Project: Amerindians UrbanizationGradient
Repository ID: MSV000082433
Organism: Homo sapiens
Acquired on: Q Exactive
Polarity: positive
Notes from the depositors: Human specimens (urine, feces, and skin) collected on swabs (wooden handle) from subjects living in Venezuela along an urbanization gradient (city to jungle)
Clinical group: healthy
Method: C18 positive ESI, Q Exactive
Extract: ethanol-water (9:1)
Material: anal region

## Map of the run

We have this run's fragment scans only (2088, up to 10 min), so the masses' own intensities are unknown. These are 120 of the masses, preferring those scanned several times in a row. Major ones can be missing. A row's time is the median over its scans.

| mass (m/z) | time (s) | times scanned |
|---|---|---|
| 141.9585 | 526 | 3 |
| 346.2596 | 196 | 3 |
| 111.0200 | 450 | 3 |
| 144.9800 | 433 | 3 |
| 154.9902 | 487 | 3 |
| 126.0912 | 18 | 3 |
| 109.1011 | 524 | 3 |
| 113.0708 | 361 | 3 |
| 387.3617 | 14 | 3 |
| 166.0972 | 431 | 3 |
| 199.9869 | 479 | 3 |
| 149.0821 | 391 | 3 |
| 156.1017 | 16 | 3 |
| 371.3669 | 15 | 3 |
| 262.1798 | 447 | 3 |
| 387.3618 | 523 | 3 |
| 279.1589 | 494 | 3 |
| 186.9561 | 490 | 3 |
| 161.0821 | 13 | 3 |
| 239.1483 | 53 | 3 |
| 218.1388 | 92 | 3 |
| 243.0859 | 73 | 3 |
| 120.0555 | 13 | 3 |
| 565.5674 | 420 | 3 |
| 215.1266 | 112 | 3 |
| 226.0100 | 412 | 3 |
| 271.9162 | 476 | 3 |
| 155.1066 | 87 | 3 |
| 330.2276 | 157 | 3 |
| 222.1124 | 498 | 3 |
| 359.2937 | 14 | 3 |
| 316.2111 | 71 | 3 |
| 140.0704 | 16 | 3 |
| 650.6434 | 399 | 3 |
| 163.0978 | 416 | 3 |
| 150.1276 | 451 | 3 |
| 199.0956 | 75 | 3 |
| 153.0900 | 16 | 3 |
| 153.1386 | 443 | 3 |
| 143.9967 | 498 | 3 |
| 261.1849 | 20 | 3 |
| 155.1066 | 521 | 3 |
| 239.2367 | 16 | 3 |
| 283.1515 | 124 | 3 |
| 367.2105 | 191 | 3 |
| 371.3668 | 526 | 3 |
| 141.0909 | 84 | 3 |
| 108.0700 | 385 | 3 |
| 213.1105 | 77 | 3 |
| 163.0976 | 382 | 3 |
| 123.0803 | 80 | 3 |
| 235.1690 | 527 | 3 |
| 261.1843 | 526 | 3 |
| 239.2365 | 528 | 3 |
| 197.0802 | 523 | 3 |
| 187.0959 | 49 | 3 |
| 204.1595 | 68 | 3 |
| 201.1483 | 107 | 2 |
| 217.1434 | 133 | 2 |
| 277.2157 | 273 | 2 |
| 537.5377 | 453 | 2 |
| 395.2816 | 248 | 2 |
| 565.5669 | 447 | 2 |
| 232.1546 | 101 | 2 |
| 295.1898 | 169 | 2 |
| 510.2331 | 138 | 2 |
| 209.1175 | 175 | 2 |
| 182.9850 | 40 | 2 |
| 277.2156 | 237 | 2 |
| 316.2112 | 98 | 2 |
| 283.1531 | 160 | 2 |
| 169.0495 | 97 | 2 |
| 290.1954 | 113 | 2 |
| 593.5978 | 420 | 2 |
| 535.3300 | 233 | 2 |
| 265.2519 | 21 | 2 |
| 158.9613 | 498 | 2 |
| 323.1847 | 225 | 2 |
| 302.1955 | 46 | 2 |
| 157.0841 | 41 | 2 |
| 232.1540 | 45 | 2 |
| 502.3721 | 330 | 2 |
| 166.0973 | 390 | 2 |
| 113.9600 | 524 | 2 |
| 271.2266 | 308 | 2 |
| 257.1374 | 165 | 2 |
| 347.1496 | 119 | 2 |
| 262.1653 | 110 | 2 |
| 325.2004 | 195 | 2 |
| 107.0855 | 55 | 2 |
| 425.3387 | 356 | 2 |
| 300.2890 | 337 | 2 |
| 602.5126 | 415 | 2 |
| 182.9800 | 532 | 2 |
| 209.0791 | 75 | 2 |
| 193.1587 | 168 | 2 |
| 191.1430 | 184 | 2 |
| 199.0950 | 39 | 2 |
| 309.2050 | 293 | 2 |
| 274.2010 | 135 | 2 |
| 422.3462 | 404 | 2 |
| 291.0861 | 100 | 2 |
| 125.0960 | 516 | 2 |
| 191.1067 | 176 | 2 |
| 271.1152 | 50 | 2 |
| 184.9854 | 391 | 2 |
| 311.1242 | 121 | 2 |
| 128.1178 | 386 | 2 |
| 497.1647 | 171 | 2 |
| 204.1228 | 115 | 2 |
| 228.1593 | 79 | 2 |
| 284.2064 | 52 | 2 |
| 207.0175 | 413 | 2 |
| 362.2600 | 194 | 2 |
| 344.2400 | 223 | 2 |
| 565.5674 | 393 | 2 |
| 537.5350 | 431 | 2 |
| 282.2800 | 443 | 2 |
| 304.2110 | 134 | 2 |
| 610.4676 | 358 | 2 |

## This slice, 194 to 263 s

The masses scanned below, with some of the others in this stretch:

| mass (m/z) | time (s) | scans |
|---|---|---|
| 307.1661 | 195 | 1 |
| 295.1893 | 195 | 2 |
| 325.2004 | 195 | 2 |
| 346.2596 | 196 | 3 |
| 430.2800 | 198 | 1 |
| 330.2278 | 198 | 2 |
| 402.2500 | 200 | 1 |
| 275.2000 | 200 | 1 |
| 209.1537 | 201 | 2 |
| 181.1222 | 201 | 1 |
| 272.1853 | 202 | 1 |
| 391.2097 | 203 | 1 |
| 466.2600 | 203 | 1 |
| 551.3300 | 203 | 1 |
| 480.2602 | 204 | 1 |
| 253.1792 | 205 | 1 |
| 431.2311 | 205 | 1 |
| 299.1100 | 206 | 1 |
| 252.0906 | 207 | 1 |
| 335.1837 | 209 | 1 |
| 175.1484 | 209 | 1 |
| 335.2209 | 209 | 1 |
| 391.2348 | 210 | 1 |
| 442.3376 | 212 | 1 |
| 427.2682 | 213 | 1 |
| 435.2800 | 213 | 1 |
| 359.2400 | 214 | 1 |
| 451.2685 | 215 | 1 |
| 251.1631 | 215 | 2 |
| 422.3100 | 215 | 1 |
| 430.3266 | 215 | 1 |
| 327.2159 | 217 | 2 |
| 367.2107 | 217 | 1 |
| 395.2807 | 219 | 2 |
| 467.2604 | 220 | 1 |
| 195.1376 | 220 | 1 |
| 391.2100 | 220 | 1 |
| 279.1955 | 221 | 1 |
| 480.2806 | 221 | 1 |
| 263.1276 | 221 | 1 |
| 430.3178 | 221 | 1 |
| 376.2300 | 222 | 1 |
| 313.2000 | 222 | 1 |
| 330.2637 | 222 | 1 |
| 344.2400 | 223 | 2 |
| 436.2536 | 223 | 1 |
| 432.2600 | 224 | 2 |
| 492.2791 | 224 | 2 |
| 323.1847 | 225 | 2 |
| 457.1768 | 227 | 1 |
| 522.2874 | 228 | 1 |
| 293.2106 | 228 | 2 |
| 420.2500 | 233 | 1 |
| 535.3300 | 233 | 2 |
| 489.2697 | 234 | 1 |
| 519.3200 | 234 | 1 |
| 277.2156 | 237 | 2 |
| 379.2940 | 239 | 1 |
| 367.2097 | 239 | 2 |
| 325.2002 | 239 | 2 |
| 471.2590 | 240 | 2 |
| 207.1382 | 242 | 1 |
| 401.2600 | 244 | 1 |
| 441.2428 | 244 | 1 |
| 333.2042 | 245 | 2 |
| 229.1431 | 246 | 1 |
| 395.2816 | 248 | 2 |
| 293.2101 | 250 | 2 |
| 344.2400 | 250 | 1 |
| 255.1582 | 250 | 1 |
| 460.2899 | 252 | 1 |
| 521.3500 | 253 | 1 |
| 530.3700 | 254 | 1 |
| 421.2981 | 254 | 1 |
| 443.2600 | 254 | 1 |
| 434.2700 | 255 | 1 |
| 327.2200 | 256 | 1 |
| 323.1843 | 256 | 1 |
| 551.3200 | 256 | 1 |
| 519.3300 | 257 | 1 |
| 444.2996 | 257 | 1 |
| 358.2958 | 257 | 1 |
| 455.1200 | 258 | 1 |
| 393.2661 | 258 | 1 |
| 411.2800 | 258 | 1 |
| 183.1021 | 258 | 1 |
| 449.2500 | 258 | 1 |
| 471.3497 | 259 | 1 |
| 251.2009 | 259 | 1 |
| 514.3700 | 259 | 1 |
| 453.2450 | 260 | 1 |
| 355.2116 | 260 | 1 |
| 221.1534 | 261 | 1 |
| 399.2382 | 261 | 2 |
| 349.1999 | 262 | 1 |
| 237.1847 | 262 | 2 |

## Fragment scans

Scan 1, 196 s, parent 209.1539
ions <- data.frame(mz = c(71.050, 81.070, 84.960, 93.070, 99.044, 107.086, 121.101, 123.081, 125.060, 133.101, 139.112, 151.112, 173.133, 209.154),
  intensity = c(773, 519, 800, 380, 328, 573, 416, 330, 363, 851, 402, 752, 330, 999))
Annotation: C13H21O2+; most likely C13H20O2 as [M+H]+. No structure assigned. (p = 0.77).
Peak formulas, by exact mass:
- 209.154 = C13H21O2+ (precursor)
- 173.133 = C13H17+ (loss of 2 H2O)
- 151.112 = C10H15O+ (loss of C3H6O)
- 139.112 = C9H15O+ (loss of C4H6O)
- 125.060 = C7H9O2+ (loss of C6H12)
- 107.086 = C8H11+ (loss of C5H10O2)
- 99.044 = C5H7O2+ (loss of C8H14)
- 93.070 = C7H9+ (loss of C6H12O2)
- 81.070 = C6H9+ (loss of C7H12O2)
- 71.050 = C4H7O+ (loss of C9H14O)
Chance of each structure for C13H20O2 [M+H]+:
- CC(=O)C=CC12OC1(C)CCCC2(C)C 10%
- CC(=O)C=CC1C(C)=CC(O)CC1(C)C 6%
- not listed 84%

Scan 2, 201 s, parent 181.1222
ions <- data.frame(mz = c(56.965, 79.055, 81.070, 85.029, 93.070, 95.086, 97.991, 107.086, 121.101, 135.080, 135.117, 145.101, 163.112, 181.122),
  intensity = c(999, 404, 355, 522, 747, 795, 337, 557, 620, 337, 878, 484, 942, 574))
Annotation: Ion formula C11H17O2+; adduct and structure open. (p = 1.00).
Peak formulas, by exact mass:
- 181.122 = C11H17O2+ (precursor)
- 163.112 = C11H15O+ (loss of H2O)
- 145.101 = C11H13+ (loss of 2 H2O)
- 135.117 = C10H15+ (loss of CH2O2)
- 135.080 = C9H11O+ (loss of C2H6O)
- 107.086 = C8H11+ (loss of C3H6O2)
- 95.086 = C7H11+ (loss of C4H6O2)
- 93.070 = C7H9+ (loss of C4H8O2)
- 85.029 = C4H5O2+ (loss of C7H12)
- 81.070 = C6H9+ (loss of C5H8O2)
- 79.055 = C6H7+ (loss of C5H10O2)

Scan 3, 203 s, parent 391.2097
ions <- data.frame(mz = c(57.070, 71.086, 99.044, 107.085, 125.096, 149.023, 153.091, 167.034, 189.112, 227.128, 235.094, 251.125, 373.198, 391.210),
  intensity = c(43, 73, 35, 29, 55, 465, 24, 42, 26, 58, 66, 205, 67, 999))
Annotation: C20H32NaO6+; most likely C20H32O6 as [M+Na]+. No structure assigned. (p = 0.75).
Peak formulas, by exact mass:
- 391.210 = C20H32NaO6+ (precursor)
- 373.198 = C20H30NaO5+ (loss of H2O)
- 251.125 = C12H20NaO4+ (loss of C8H12O2)
- 235.094 = C11H16NaO4+ (loss of C9H16O2)
- 227.128 = C12H19O4+ (loss of C8H13NaO2)
- 189.112 = C9H17O4+
- 167.034 = C8H7O4+
- 153.091 = C9H13O2+
- 149.023 = C8H5O3+
- 107.085 = C8H11+
- 99.044 = C5H7O2+
- 71.086 = C5H11+
- 57.070 = C4H9+

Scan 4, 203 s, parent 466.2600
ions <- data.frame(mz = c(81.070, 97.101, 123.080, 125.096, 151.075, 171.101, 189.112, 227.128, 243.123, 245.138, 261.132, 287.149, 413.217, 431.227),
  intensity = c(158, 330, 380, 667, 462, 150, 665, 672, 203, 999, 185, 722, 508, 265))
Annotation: Small ions: 97.101 C7H13+, 81.070 C6H9+.

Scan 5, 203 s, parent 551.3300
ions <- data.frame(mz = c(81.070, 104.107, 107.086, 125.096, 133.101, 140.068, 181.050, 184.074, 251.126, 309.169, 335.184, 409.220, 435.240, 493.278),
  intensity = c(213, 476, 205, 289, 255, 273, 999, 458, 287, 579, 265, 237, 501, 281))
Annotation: Ranked ion formulas (unconfirmed): C27H48N2NaO8+ 0.15. Small ions: 107.086 C8H11+, 104.107 C5H14NO+, 81.070 C6H9+. Often a marker: 104.107 (choline); isomers are possible.

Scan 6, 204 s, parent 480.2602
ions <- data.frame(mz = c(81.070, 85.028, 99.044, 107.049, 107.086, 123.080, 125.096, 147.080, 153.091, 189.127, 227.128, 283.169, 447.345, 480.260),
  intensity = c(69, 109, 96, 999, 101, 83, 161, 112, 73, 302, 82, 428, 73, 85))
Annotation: [M+NH4]+ of C25H34O8; probably OCC1OC(OC(CCCCc2ccc(O)cc2)CCc2ccc(O)cc2)C(O)C(O)C1O or a near isomer. (p = 0.75).
Peak formulas, by exact mass:
- 480.260 = C25H38NO8+ (precursor)
- 283.169 = C19H23O2+ (loss of C6H15NO6)
- 227.128 = C12H19O4+
- 189.127 = C13H17O+
- 153.091 = C9H13O2+
- 147.080 = C10H11O+
- 107.086 = C8H11+
- 107.049 = C7H7O+
- 99.044 = C5H7O2+
- 85.028 = C4H5O2+
- 81.070 = C6H9+

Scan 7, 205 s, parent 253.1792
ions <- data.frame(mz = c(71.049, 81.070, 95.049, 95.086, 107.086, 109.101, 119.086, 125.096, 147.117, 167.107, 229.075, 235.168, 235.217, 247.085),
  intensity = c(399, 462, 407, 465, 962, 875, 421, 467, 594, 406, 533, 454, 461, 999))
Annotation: C15H25O3+; most likely C15H24O3 as [M+H]+. No structure assigned. (p = 0.78).
Peak formulas, by exact mass:
- 235.168 = C15H23O2+ (loss of H2O)
- 167.107 = C10H15O2+ (loss of C5H10O)
- 147.117 = C11H15+ (loss of C4H10O3)
- 119.086 = C9H11+ (loss of C6H14O3)
- 109.101 = C8H13+ (loss of C7H12O3)
- 107.086 = C8H11+ (loss of C7H14O3)
- 95.086 = C7H11+ (loss of C8H14O3)
- 95.049 = C6H7O+ (loss of C9H18O2)
- 81.070 = C6H9+ (loss of C9H16O3)
- 71.049 = C4H7O+ (loss of C11H18O2)

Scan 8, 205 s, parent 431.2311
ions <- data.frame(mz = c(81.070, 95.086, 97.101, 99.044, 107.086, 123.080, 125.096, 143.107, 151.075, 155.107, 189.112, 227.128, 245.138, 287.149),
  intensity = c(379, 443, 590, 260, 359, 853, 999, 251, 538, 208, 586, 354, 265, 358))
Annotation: Small ions: 155.107 C9H15O2+, 107.086 C8H11+, 97.101 C7H13+, 95.086 C7H11+, 81.070 C6H9+.

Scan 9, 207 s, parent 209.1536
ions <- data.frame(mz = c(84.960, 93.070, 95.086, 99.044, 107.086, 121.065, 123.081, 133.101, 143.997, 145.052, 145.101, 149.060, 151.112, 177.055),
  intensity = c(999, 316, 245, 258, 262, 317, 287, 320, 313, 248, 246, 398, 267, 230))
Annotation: C13H21O2+; most likely C13H20O2 as [M+H]+. No structure assigned. (p = 0.82).
Peak formulas, by exact mass:
- 151.112 = C10H15O+ (loss of C3H6O)
- 145.101 = C11H13+
- 121.065 = C8H9O+ (loss of C5H12O)
- 107.086 = C8H11+ (loss of C5H10O2)
- 99.044 = C5H7O2+ (loss of C8H14)
- 95.086 = C7H11+ (loss of C6H10O2)
- 93.070 = C7H9+ (loss of C6H12O2)

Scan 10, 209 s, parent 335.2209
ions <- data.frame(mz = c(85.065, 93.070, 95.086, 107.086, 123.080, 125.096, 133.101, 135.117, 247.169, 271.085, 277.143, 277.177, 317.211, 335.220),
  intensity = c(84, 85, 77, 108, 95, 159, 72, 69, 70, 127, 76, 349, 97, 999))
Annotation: Ion formula C20H31O4+; adduct and structure open. A better scan would help confirm this. (p = 0.97).
Peak formulas, by exact mass:
- 335.220 = C20H31O4+ (precursor)
- 317.211 = C20H29O3+ (loss of H2O)
- 277.143 = C16H21O4+ (loss of C4H10)
- 247.169 = C16H23O2+ (loss of C4H8O2)
- 135.117 = C10H15+
- 107.086 = C8H11+
- 95.086 = C7H11+
- 93.070 = C7H9+
- 85.065 = C5H9O+

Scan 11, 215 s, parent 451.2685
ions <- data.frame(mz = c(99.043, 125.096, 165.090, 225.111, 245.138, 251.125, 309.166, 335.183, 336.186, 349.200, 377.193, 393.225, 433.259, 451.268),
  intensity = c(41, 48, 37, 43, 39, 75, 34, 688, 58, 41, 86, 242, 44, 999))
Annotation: Ion formula probably C25H39O7+. A better scan would help confirm this.

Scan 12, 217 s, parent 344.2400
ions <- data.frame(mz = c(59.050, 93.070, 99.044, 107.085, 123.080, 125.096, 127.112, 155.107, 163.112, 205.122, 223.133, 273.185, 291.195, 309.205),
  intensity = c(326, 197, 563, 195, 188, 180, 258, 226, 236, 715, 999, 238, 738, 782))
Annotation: Losses from the precursor: H2O + NH3 to 309.205. Small ions: 107.085 C8H11+, 93.070 C7H9+, 59.050 C3H7O+.

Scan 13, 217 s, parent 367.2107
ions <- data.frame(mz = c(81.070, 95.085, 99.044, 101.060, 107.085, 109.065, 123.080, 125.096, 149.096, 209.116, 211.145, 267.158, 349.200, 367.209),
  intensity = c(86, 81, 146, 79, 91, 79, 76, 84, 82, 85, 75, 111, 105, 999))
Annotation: C20H31O6+; most likely C20H30O6 as [M+H]+. No structure assigned. A better scan would help confirm this. (p = 0.75).
Peak formulas, by exact mass:
- 367.209 = C20H31O6+ (precursor)
- 349.200 = C20H29O5+ (loss of H2O)
- 267.158 = C15H23O4+ (loss of C5H8O2)
- 209.116 = C12H17O3+ (loss of C8H14O3)
- 149.096 = C10H13O+
- 109.065 = C7H9O+
- 107.085 = C8H11+
- 101.060 = C5H9O2+
- 99.044 = C5H7O2+
- 95.085 = C7H11+
- 81.070 = C6H9+

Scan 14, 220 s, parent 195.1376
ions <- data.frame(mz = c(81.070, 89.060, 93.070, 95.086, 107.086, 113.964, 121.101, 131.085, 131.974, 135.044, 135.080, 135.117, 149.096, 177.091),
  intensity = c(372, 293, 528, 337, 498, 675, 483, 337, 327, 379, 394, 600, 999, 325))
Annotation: C12H19O2+; most likely C12H18O2 as [M+H]+. No structure assigned. (p = 0.74).
Peak formulas, by exact mass:
- 149.096 = C10H13O+ (loss of C2H6O)
- 135.117 = C10H15+ (loss of C2H4O2)
- 135.080 = C9H11O+ (loss of C3H8O)
- 131.085 = C10H11+
- 107.086 = C8H11+ (loss of C4H8O2)
- 95.086 = C7H11+ (loss of C5H8O2)
- 93.070 = C7H9+ (loss of C5H10O2)
- 81.070 = C6H9+ (loss of C6H10O2)

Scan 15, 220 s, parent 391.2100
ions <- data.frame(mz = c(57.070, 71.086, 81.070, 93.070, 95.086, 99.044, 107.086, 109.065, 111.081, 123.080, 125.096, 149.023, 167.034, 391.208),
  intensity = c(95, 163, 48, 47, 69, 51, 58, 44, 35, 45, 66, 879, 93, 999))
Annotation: Ion formula probably C20H32NaO6+. (p = 0.67).
Peak formulas, by exact mass:
- 391.208 = C20H32NaO6+ (precursor)
- 167.034 = C8H7O4+
- 149.023 = C8H5O3+
- 109.065 = C7H9O+
- 107.086 = C8H11+
- 99.044 = C5H7O2+
- 95.086 = C7H11+
- 93.070 = C7H9+
- 81.070 = C6H9+
- 71.086 = C5H11+
- 57.070 = C4H9+

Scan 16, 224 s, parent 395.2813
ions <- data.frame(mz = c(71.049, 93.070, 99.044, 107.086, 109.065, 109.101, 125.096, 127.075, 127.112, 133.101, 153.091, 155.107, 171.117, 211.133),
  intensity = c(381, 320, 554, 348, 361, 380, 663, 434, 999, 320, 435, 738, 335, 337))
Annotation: C23H39O5+; most likely C23H38O5 as [M+H]+. No structure assigned. (p = 0.88).
Peak formulas, by exact mass:
- 211.133 = C12H19O3+ (loss of C11H20O2)
- 171.117 = C13H15+
- 155.107 = C9H15O2+
- 153.091 = C9H13O2+
- 127.112 = C8H15O+
- 127.075 = C7H11O2+
- 109.101 = C8H13+
- 109.065 = C7H9O+
- 107.086 = C8H11+
- 99.044 = C5H7O2+
- 93.070 = C7H9+
- 71.049 = C4H7O+

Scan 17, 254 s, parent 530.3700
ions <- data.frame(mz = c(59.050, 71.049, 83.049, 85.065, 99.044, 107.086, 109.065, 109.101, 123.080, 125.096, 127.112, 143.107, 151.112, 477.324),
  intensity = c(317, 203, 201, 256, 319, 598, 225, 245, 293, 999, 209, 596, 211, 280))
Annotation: C28H52NO8+; most likely C28H48O8 as [M+NH4]+. No structure assigned. (p = 0.77).
Peak formulas, by exact mass:
- 477.324 = C28H45O6+ (loss of 2 H2O + NH3)
- 151.112 = C10H15O+
- 143.107 = C8H15O2+
- 127.112 = C8H15O+
- 109.101 = C8H13+
- 109.065 = C7H9O+
- 107.086 = C8H11+
- 99.044 = C5H7O2+
- 85.065 = C5H9O+
- 83.049 = C5H7O+
- 71.049 = C4H7O+
- 59.050 = C3H7O+

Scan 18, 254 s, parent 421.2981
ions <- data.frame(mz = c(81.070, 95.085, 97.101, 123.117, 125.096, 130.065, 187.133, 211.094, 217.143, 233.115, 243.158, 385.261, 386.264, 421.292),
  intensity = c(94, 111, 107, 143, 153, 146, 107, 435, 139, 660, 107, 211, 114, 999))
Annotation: Small ions: 130.065 C9H8N+, 123.117 C9H15+, 97.101 C7H13+, 95.085 C7H11+, 81.070 C6H9+. Often a marker: 130.065 (indole methylene); isomers are possible.

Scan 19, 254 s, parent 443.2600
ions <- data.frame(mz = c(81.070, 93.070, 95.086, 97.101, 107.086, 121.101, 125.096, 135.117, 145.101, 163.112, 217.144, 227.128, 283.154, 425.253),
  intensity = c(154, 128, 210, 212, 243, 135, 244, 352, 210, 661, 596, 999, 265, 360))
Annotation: Ion formula probably C23H39O8+. (p = 0.56).
Peak formulas, by exact mass:
- 425.253 = C23H37O7+ (loss of H2O)
- 283.154 = C15H23O5+ (loss of C8H16O3)
- 227.128 = C12H19O4+
- 217.144 = C11H21O4+
- 163.112 = C11H15O+
- 145.101 = C11H13+
- 135.117 = C10H15+
- 107.086 = C8H11+
- 97.101 = C7H13+
- 95.086 = C7H11+
- 93.070 = C7H9+
- 81.070 = C6H9+

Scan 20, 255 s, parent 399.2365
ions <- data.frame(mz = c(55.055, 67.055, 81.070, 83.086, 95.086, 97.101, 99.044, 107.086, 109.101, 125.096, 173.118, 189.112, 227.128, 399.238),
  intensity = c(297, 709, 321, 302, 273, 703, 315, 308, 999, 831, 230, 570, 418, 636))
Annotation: C21H35O7+; most likely C21H34O7 as [M+H]+. No structure assigned. (p = 0.87).
Peak formulas, by exact mass:
- 399.238 = C21H35O7+ (precursor)
- 227.128 = C12H19O4+ (loss of C9H16O3)
- 189.112 = C9H17O4+
- 173.118 = C9H17O3+
- 109.101 = C8H13+
- 107.086 = C8H11+
- 99.044 = C5H7O2+
- 97.101 = C7H13+
- 95.086 = C7H11+
- 83.086 = C6H11+
- 81.070 = C6H9+
- 67.055 = C5H7+
- 55.055 = C4H7+

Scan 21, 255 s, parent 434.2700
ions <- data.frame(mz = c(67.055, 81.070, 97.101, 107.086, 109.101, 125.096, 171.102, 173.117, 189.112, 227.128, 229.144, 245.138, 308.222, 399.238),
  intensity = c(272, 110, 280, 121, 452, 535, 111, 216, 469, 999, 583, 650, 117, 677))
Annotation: Small ions: 109.101 C8H13+, 107.086 C8H11+, 97.101 C7H13+, 81.070 C6H9+, 67.055 C5H7+.

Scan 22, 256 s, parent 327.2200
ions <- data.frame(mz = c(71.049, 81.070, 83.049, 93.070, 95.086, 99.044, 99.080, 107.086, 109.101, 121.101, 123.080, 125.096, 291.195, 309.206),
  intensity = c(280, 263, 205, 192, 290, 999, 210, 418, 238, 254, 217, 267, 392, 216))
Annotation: Small ions: 109.101 C8H13+, 107.086 C8H11+, 95.086 C7H11+, 93.070 C7H9+, 81.070 C6H9+, 71.049 C4H7O+.

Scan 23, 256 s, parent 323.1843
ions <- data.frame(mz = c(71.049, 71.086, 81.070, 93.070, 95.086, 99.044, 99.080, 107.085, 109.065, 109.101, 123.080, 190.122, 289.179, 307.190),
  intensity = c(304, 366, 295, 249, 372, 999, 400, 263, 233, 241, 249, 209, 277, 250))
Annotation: Ion formula probably C18H27O5+. A better scan would help confirm this. (p = 0.70).
Peak formulas, by exact mass:
- 109.101 = C8H13+
- 109.065 = C7H9O+
- 107.085 = C8H11+
- 99.080 = C6H11O+
- 99.044 = C5H7O2+
- 95.086 = C7H11+
- 93.070 = C7H9+
- 81.070 = C6H9+
- 71.086 = C5H11+
- 71.049 = C4H7O+

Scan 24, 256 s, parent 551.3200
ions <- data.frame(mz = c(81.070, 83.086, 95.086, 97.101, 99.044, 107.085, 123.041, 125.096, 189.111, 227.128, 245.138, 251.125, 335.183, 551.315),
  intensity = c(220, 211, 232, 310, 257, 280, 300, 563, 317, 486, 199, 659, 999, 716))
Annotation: Ranked ion formulas (unconfirmed): C28H48NaO9+ 0.09. Small ions: 107.085 C8H11+, 97.101 C7H13+, 95.086 C7H11+, 83.086 C6H11+, 81.070 C6H9+.

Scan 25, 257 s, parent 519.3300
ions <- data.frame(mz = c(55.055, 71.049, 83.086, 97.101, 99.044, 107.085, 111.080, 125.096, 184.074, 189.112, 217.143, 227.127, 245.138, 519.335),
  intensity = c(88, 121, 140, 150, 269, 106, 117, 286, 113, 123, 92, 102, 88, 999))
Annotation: Small ions: 107.085 C8H11+, 97.101 C7H13+, 83.086 C6H11+, 71.049 C4H7O+, 55.055 C4H7+.

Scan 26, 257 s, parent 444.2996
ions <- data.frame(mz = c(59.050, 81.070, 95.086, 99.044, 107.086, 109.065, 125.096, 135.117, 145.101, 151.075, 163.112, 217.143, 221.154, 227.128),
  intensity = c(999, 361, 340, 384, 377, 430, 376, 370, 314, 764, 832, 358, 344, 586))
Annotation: Small ions: 145.101 C11H13+, 135.117 C10H15+, 107.086 C8H11+, 95.086 C7H11+, 81.070 C6H9+, 59.050 C3H7O+.

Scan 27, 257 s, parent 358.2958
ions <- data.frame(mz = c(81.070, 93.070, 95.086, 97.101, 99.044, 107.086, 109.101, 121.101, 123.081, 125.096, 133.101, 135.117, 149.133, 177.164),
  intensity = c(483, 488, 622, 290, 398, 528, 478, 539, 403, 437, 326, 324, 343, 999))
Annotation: C20H40NO4+; most likely C20H36O4 as [M+NH4]+. No structure assigned. (p = 0.78).
Peak formulas, by exact mass:
- 177.164 = C13H21+
- 149.133 = C11H17+
- 135.117 = C10H15+
- 109.101 = C8H13+
- 107.086 = C8H11+
- 99.044 = C5H7O2+
- 97.101 = C7H13+
- 95.086 = C7H11+
- 93.070 = C7H9+
- 81.070 = C6H9+

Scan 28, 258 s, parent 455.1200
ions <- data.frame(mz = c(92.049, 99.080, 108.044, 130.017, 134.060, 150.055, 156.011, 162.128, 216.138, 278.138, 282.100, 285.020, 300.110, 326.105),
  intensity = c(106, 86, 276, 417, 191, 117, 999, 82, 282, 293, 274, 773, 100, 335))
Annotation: Small ions: 162.128 C11H16N+, 92.049 C6H6N+.

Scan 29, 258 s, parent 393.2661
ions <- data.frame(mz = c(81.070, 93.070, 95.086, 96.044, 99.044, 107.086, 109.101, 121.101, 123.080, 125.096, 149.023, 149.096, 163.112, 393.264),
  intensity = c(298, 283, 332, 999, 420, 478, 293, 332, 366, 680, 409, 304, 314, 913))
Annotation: Ion formula probably C23H37O5+. (p = 0.78).
Peak formulas, by exact mass:
- 393.264 = C23H37O5+ (precursor)
- 163.112 = C11H15O+
- 149.096 = C10H13O+
- 149.023 = C8H5O3+
- 109.101 = C8H13+
- 107.086 = C8H11+
- 99.044 = C5H7O2+
- 95.086 = C7H11+
- 93.070 = C7H9+
- 81.070 = C6H9+

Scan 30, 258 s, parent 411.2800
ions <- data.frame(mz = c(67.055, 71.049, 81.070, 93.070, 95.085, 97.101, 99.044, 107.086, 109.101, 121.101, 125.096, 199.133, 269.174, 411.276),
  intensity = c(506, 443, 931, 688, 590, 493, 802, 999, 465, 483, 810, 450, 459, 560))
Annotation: Small ions: 109.101 C8H13+, 107.086 C8H11+, 97.101 C7H13+, 95.085 C7H11+, 93.070 C7H9+, 81.070 C6H9+, 71.049 C4H7O+, 67.055 C5H7+.

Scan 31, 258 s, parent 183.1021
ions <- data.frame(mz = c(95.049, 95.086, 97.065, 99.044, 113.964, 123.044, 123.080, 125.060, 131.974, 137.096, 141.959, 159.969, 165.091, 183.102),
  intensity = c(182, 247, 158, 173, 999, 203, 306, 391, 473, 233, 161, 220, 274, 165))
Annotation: C10H15O3+; most likely C10H14O3 as [M+H]+. No structure assigned. (p = 0.80).
Peak formulas, by exact mass:
- 183.102 = C10H15O3+ (precursor)
- 165.091 = C10H13O2+ (loss of H2O)
- 137.096 = C9H13O+ (loss of CH2O2)
- 125.060 = C7H9O2+ (loss of C3H6O)
- 123.044 = C7H7O2+ (loss of C3H8O)
- 99.044 = C5H7O2+ (loss of C5H8O)
- 97.065 = C6H9O+ (loss of C4H6O2)
- 95.086 = C7H11+ (loss of C3H4O3)
- 95.049 = C6H7O+ (loss of C4H8O2)

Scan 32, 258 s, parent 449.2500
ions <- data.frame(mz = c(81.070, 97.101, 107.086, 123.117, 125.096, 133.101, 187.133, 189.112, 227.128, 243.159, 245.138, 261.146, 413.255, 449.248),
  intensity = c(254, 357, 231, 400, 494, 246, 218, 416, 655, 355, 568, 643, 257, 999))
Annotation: Ranked ion formulas (unconfirmed): C23H38NaO7+ 0.14. Small ions: 123.117 C9H15+, 107.086 C8H11+, 97.101 C7H13+, 81.070 C6H9+.

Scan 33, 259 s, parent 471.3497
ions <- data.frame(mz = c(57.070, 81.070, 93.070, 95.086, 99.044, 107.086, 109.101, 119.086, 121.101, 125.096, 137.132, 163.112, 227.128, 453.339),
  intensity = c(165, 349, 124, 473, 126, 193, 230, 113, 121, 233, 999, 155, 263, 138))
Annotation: Ion formula probably C30H47O4+. Another ion of the same compound would help confirm this. (p = 0.69).
Peak formulas, by exact mass:
- 453.339 = C30H45O3+ (loss of H2O)
- 227.128 = C12H19O4+
- 163.112 = C11H15O+
- 137.132 = C10H17+
- 119.086 = C9H11+
- 109.101 = C8H13+
- 107.086 = C8H11+
- 99.044 = C5H7O2+
- 95.086 = C7H11+
- 93.070 = C7H9+
- 81.070 = C6H9+
- 57.070 = C4H9+

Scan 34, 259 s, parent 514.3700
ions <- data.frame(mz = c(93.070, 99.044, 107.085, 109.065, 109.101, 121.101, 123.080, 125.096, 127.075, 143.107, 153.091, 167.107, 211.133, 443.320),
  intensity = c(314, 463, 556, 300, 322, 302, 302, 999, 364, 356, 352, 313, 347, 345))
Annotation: Ranked ion formulas (unconfirmed): C28H52NO7+ 0.09. Small ions: 109.101 C8H13+, 107.085 C8H11+, 93.070 C7H9+.

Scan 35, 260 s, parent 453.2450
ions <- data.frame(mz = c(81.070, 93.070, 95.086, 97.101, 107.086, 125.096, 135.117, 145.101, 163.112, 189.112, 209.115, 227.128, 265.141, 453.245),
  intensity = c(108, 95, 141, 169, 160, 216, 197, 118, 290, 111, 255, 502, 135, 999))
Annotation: Possibly a dimer of the ion at 227.128. Ranked ion formulas (unconfirmed): C22H38NaO8+ 0.13. Small ions: 145.101 C11H13+, 135.117 C10H15+, 107.086 C8H11+, 97.101 C7H13+, 95.086 C7H11+, 93.070 C7H9+, 81.070 C6H9+.

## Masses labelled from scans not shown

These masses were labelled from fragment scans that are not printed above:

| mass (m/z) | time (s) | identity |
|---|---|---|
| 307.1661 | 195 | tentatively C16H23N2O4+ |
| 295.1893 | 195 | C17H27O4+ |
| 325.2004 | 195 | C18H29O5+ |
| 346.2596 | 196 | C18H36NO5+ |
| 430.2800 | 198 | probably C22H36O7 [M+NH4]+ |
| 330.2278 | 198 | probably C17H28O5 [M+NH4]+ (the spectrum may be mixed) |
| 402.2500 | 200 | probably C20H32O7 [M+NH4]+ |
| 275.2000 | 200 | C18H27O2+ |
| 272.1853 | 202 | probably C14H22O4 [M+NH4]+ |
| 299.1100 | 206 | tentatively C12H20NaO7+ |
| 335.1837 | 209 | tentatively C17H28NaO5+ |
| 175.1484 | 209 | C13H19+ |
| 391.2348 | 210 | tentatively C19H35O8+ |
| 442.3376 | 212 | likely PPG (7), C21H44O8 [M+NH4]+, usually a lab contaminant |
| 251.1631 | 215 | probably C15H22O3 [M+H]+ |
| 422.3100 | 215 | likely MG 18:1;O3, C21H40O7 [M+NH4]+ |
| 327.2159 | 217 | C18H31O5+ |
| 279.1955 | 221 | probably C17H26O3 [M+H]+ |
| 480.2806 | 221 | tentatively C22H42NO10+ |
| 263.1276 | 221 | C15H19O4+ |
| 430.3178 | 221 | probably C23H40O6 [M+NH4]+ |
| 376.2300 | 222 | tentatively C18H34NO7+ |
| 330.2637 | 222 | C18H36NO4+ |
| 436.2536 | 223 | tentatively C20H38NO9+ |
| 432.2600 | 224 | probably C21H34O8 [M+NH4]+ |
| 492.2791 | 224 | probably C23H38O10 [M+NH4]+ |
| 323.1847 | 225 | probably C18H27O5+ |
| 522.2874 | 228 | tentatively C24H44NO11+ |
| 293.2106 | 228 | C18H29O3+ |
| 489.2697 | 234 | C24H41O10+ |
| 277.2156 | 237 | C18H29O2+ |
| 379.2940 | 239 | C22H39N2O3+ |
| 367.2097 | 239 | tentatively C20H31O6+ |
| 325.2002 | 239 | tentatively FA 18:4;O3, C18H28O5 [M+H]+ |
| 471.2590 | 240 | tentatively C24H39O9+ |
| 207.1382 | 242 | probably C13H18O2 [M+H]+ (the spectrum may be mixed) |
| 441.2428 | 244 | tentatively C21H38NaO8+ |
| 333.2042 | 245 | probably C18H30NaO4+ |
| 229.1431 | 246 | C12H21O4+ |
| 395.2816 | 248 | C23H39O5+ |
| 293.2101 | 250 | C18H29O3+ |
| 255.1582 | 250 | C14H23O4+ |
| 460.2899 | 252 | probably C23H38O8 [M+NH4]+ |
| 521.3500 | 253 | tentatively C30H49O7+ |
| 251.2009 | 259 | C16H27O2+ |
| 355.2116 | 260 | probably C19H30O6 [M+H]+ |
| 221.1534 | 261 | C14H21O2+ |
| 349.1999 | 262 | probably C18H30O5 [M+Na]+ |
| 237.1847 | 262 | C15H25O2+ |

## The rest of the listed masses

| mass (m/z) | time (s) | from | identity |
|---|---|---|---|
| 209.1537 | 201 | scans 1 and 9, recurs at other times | probably C13H20O2 [M+H]+ (perhaps background, or a peak's tail) |
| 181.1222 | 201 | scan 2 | C11H17O2+ |
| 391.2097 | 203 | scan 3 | probably C20H32O6 [M+Na]+ |
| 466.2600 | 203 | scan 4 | not assigned |
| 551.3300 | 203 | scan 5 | not assigned |
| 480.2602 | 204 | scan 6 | likely OCC1OC(OC(CCCCc2ccc(O)cc2)CCc2ccc(O)cc2)C(O)C(O)C1O or an isomer, C25H34O8 [M+NH4]+ |
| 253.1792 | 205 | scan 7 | probably C15H24O3 [M+H]+ |
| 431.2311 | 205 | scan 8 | not assigned |
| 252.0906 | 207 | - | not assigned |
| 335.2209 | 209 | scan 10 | probably C20H31O4+ |
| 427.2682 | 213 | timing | probably [M+Na]+ of the molecule that gives 422.3100 (likely MG 18:1;O3) |
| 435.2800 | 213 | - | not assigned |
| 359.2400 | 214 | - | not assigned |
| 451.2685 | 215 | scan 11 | tentatively C25H39O7+ |
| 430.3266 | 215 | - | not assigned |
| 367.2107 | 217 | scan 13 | probably C20H30O6 [M+H]+ |
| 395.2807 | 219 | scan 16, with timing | probably [M+H-H2O]+ of the molecule that gives 430.3178 (C23H40O6) |
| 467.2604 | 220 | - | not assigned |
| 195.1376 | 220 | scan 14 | probably C12H18O2 [M+H]+ |
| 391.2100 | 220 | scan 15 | tentatively C20H32NaO6+ |
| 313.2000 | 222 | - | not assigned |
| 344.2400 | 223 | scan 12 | not assigned |
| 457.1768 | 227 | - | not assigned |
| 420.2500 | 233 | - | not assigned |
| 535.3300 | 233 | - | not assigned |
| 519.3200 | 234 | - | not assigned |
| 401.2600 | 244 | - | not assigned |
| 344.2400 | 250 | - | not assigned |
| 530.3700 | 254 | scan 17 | probably C28H48O8 [M+NH4]+ |
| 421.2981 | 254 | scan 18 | not assigned |
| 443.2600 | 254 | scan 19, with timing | probably [M+H]+ of the molecule that gives 460.2899 (C23H38O8) |
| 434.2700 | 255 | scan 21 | not assigned |
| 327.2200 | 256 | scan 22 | not assigned |
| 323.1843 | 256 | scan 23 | tentatively C18H27O5+ |
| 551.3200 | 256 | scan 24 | not assigned |
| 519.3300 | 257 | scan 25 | not assigned |
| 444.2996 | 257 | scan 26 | not assigned |
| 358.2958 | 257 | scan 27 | probably C20H36O4 [M+NH4]+ |
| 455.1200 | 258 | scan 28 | not assigned |
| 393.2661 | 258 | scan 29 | tentatively C23H37O5+ |
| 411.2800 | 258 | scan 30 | not assigned |
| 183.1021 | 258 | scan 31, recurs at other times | probably C10H14O3 [M+H]+ (perhaps background, or a peak's tail) |
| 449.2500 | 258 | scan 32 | not assigned |
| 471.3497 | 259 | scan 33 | tentatively C30H47O4+ |
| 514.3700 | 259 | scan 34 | not assigned |
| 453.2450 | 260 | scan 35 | not assigned |
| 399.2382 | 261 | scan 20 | probably C21H34O7 [M+H]+ |

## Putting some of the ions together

- At 215 s, 2 masses probably come from one molecule, likely MG 18:1;O3 (C21H40O7): 422.3100 [M+NH4]+ and 427.2682 [M+Na]+.
- At 221 s, 2 masses probably come from one molecule, C23H40O6: 430.3178 [M+NH4]+ and 395.2807 [M+H-H2O]+.
- At 252 s, 2 masses probably come from one molecule, C23H38O8: 460.2899 [M+NH4]+ and 443.2600 [M+H]+.